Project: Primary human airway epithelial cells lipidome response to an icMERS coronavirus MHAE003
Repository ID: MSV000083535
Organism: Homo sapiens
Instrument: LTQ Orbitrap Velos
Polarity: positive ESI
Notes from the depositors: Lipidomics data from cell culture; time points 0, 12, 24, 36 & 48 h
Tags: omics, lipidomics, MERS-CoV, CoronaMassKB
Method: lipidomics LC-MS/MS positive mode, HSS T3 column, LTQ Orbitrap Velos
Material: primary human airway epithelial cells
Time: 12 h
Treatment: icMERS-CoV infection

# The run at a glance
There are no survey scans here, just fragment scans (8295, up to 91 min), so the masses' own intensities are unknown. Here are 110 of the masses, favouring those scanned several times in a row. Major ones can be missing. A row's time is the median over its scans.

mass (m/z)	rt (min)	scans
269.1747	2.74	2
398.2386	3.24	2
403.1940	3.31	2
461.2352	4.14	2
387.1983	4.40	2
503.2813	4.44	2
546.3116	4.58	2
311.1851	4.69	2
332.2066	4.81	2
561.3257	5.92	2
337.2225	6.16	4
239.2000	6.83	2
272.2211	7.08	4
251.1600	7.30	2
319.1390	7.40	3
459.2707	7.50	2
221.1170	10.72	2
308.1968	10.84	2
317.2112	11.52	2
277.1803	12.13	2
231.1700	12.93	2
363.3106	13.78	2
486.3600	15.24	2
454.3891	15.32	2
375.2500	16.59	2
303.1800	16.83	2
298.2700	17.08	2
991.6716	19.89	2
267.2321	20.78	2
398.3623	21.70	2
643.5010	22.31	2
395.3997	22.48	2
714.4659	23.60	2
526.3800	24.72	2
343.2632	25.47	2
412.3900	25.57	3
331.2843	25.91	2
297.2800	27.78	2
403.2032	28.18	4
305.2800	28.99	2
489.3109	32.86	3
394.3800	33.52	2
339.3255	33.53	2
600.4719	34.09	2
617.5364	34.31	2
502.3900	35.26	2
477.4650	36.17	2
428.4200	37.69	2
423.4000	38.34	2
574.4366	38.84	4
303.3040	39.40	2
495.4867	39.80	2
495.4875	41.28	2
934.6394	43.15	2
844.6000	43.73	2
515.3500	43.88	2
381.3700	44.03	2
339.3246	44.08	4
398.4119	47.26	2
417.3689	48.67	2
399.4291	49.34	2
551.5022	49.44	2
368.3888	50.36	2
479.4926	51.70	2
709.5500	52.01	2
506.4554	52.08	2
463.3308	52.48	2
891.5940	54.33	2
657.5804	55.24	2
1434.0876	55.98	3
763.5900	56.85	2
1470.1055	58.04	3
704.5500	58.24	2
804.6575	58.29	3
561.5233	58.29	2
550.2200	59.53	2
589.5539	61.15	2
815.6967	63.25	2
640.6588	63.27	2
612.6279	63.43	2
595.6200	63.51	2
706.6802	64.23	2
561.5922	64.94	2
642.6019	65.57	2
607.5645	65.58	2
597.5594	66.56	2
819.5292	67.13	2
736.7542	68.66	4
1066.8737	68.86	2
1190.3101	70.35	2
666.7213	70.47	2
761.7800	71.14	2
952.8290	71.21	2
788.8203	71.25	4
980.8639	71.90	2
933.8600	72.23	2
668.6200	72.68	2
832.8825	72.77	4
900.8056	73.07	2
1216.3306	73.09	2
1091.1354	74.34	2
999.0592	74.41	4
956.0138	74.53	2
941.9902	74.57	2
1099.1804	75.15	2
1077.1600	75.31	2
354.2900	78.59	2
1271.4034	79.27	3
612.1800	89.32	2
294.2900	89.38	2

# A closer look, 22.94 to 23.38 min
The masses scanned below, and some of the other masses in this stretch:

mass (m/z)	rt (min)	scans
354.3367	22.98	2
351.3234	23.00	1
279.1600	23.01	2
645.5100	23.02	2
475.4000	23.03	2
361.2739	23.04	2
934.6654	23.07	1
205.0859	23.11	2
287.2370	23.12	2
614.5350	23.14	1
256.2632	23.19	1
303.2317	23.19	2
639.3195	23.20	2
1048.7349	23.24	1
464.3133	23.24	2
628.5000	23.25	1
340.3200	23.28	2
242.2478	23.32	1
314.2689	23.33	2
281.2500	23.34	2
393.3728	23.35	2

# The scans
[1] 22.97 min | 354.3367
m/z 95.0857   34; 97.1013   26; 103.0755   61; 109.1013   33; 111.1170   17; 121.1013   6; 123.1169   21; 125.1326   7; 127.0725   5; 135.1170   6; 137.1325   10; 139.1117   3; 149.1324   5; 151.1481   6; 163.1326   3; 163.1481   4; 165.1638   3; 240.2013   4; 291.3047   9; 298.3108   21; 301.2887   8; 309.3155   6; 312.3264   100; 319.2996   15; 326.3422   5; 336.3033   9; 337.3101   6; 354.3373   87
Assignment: Likely formula C22H43NO2 ([M+H]+, ion C22H44NO2+). Estimated probability 0.72.
Peak formulas, by exact mass: 354.3373 = C22H44NO2+ precursor; 337.3101 = C22H41O2+ loss of NH3; 326.3422 = C21H44NO+ loss of CO; 319.2996 = C22H39O+ loss of H2O + NH3; 312.3264 = C20H42NO+ loss of C2H2O; 309.3155 = C21H41O+ loss of CH3NO; 301.2887 = C22H37+ loss of 2 H2O + NH3; 298.3108 = C19H40NO+ loss of C3H4O; 291.3047 = C21H39+ loss of CH5NO2; 151.1481 = C11H19+; 149.1324 = C11H17+; 137.1325 = C10H17+; 135.1170 = C10H15+; 125.1326 = C9H17+; 123.1169 = C9H15+; 121.1013 = C9H13+; 111.1170 = C8H15+; 109.1013 = C8H13+; 103.0755 = C5H11O2+; 97.1013 = C7H13+; 95.0857 = C7H11+

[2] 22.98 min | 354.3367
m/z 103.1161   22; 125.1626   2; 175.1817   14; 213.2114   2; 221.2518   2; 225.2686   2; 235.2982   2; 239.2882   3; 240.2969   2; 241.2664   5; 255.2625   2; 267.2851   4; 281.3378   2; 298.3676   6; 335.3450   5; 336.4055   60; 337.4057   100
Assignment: Ion formula C22H44NO2+; adduct and structure open. This scan alone may not settle the call. Some main peaks are unassigned, so the spectrum may be mixed.

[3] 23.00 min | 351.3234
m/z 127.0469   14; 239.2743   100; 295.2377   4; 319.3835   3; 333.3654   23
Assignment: Likely formula C19H38N6 ([M+H]+, ion C19H39N6+). This scan alone may not settle the call. Estimated probability 0.73.
Ranked candidates for C19H38N6 [M+H]+: CC(C)(C)CC(C)(C)Nc1nc(N)nc(NC(C)(C)CC(C)(C)C)n1 (in silico) 0.13; other 0.87

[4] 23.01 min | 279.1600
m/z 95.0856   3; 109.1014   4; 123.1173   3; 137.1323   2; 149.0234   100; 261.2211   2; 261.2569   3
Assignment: [M+H]+ of C16H22O4; a weak lead is Dibutyl phthalate, CCCCOC(=O)c1ccccc1C(=O)OCCCC or something close to it. Estimated probability 0.51.
Peak formulas, by exact mass: 149.0234 = C8H5O3+; 109.1014 = C8H13+

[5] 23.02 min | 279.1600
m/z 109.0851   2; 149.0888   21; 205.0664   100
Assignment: Ion formula C16H23O4+; adduct and structure open. This scan alone may not settle the call. Some main peaks are unassigned, so the spectrum may be mixed.

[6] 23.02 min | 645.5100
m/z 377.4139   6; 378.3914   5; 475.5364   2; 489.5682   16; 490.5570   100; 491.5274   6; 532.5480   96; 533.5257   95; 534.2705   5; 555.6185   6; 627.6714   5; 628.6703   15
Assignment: Likely inorganic or metal-containing ion. Estimated probability 0.65.

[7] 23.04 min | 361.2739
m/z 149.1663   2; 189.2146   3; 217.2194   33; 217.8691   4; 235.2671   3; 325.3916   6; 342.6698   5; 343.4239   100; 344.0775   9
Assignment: Ion formula C23H37O3+; adduct and structure open. This scan alone may not settle the call. Some main peaks are unassigned, so the spectrum may be mixed.

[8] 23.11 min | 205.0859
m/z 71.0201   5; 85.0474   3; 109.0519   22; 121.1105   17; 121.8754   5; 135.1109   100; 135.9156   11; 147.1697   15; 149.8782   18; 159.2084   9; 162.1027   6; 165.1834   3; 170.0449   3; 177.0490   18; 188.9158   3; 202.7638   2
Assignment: Ion formula C12H13O3+; adduct and structure open. This scan alone may not settle the call. Some main peaks are unassigned, so the spectrum may be mixed.

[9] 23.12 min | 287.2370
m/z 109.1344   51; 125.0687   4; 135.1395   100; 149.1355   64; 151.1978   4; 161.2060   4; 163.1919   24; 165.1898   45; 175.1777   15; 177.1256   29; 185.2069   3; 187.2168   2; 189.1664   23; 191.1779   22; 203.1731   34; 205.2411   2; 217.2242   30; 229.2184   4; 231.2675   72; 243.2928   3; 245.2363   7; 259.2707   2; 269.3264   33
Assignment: Ion formula C20H31O+; adduct and structure open. This scan alone may not settle the call. Some main peaks are unassigned, so the spectrum may be mixed.

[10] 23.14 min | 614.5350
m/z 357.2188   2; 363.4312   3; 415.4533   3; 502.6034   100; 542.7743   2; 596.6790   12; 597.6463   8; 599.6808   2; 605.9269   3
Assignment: Likely inorganic or metal-containing ion. This scan alone may not settle the call. Estimated probability 0.77.

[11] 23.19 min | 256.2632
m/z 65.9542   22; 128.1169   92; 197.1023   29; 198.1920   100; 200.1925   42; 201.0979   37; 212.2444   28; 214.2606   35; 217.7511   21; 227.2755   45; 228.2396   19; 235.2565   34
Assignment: Ion formula probably C16H34NO+. Some main peaks are unassigned, so the spectrum may be mixed.

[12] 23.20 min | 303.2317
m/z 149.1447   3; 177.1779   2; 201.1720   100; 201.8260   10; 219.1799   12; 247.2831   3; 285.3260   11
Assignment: Ion formula probably C20H31O2+. This scan alone may not settle the call. Some main peaks are unassigned, so the spectrum may be mixed.

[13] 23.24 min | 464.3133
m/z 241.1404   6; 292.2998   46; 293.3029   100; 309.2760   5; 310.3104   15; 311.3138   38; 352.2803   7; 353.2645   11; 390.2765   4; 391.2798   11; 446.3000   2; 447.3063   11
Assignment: Ion formula C23H47NO6P+; adduct and structure open.

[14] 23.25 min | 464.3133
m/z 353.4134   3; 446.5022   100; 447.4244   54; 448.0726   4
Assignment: Ion formula C23H47NO6P+; adduct and structure open. This scan alone may not settle the call. Some main peaks are unassigned, so the spectrum may be mixed.

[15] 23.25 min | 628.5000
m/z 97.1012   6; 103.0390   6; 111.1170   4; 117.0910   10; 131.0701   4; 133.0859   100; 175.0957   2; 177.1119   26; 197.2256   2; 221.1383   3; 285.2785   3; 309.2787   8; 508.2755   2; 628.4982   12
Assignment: [M+NH4]+ of C32H66O10; a weak lead is CCCCCCCCCCCCCCOCCOCCOCCOCCOCCOCCOCCOCCOCCO or something close to it. Estimated probability 0.50.
Peak formulas, by exact mass: 628.4982 = C32H70NO10+ precursor; 309.2787 = C20H37O2+; 177.1119 = C8H17O4+; 133.0859 = C6H13O3+; 117.0910 = C6H13O2+; 103.0390 = C4H7O3+; 97.1012 = C7H13+

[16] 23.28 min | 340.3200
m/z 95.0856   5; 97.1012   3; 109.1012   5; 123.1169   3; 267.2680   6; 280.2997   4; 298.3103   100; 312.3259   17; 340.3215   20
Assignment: Ion formula C21H42NO2+; adduct and structure open. Estimated probability 1.00.
Ranked candidates for C21H41NO2 [M+H]+: N-acetyl-N-methyloctadecanamide, CCCCCCCCCCCCCCCCCC(=O)N(C)C(C)=O 0.10; other 0.90
Peak formulas, by exact mass: 340.3215 = C21H42NO2+ precursor; 312.3259 = C20H42NO+ loss of CO; 298.3103 = C19H40NO+ loss of C2H2O; 267.2680 = C18H35O+ loss of C3H7NO; 109.1012 = C8H13+; 95.0856 = C7H11+

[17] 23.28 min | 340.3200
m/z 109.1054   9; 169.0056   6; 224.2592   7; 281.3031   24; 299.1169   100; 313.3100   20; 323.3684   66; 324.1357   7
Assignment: Ion formula probably C21H42NO2+. Some main peaks are unassigned, so the spectrum may be mixed.

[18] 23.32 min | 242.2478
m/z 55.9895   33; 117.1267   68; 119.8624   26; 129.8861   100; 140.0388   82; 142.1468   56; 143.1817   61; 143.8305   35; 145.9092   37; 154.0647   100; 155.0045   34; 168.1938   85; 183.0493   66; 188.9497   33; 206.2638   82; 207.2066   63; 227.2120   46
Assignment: Ion formula probably C15H32NO+. This scan alone may not settle the call. Some main peaks are unassigned, so the spectrum may be mixed.

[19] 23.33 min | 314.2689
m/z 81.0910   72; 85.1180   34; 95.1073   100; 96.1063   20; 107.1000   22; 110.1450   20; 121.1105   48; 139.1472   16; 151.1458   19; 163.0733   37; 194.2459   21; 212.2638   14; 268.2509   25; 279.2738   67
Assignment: Ion formula probably C18H36NO3+. Some main peaks are unassigned, so the spectrum may be mixed.

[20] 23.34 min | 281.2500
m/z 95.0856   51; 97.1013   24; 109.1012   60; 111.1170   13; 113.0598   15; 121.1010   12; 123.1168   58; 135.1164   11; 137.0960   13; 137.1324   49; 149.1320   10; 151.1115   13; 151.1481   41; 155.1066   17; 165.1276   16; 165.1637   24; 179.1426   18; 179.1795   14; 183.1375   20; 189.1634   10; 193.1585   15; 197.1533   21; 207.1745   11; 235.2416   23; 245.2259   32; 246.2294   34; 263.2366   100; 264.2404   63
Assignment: Formula: undetermined. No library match.

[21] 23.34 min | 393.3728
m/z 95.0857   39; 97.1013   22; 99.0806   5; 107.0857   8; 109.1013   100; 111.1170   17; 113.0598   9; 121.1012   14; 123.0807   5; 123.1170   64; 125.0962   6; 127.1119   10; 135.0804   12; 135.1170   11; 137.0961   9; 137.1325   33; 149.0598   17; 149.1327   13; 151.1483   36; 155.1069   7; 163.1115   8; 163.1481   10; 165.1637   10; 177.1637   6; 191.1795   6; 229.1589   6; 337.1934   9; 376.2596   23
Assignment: Ion formula probably C26H49O2+. Estimated probability 0.56.
Peak formulas, by exact mass: 191.1795 = C14H23+; 177.1637 = C13H21+; 165.1637 = C12H21+; 163.1481 = C12H19+; 163.1115 = C11H15O+; 155.1069 = C9H15O2+; 151.1483 = C11H19+; 149.1327 = C11H17+; 137.1325 = C10H17+; 137.0961 = C9H13O+; 135.1170 = C10H15+; 135.0804 = C9H11O+; 127.1119 = C8H15O+; 125.0962 = C8H13O+; 123.1170 = C9H15+; 123.0807 = C8H11O+; 121.1012 = C9H13+; 113.0598 = C6H9O2+; 111.1170 = C8H15+; 109.1013 = C8H13+; 107.0857 = C8H11+; 99.0806 = C6H11O+; 97.1013 = C7H13+; 95.0857 = C7H11+

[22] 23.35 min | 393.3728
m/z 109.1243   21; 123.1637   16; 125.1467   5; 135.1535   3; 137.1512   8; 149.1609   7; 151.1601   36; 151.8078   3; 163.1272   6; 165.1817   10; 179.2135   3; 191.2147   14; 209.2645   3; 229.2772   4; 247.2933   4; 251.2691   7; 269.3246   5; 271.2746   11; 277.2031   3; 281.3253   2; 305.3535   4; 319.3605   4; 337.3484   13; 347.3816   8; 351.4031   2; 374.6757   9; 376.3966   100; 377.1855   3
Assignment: Ion formula probably C26H49O2+. This scan alone may not settle the call. Some main peaks are unassigned, so the spectrum may be mixed.

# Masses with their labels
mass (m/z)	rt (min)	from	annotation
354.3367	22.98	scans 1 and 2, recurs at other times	probably C22H43NO2 [M+H]+ (perhaps background, or a peak's tail)
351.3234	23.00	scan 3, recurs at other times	probably C19H38N6 [M+H]+ (perhaps background, or a peak's tail)
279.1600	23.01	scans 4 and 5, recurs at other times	tentatively Dibutyl phthalate or an isomer, C16H22O4 [M+H]+, usually a lab contaminant (perhaps background, or a peak's tail)
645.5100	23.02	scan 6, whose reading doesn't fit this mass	unknown
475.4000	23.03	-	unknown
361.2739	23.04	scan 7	probably C23H37O3+ (the spectrum may be mixed)
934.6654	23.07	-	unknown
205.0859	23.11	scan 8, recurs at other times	probably C12H13O3+ (the spectrum may be mixed) (perhaps background, or a peak's tail)
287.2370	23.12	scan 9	probably C20H31O+ (the spectrum may be mixed)
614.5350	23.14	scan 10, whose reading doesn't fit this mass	unknown
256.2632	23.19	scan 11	tentatively C16H34NO+ (the spectrum may be mixed)
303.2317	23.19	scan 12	tentatively C20H31O2+ (the spectrum may be mixed)
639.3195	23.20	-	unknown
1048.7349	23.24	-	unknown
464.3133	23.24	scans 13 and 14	probably C23H47NO6P+
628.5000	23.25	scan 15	tentatively CCCCCCCCCCCCCCOCCOCCOCCOCCOCCOCCOCCOCCOCCO or an isomer, C32H66O10 [M+NH4]+, usually a lab contaminant
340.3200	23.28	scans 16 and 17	C21H42NO2+
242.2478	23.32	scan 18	tentatively C15H32NO+ (the spectrum may be mixed)
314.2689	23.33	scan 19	tentatively C18H36NO3+ (the spectrum may be mixed)
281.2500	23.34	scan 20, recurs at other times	unknown (perhaps background, or a peak's tail)
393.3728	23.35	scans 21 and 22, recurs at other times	tentatively C26H49O2+ (perhaps background, or a peak's tail)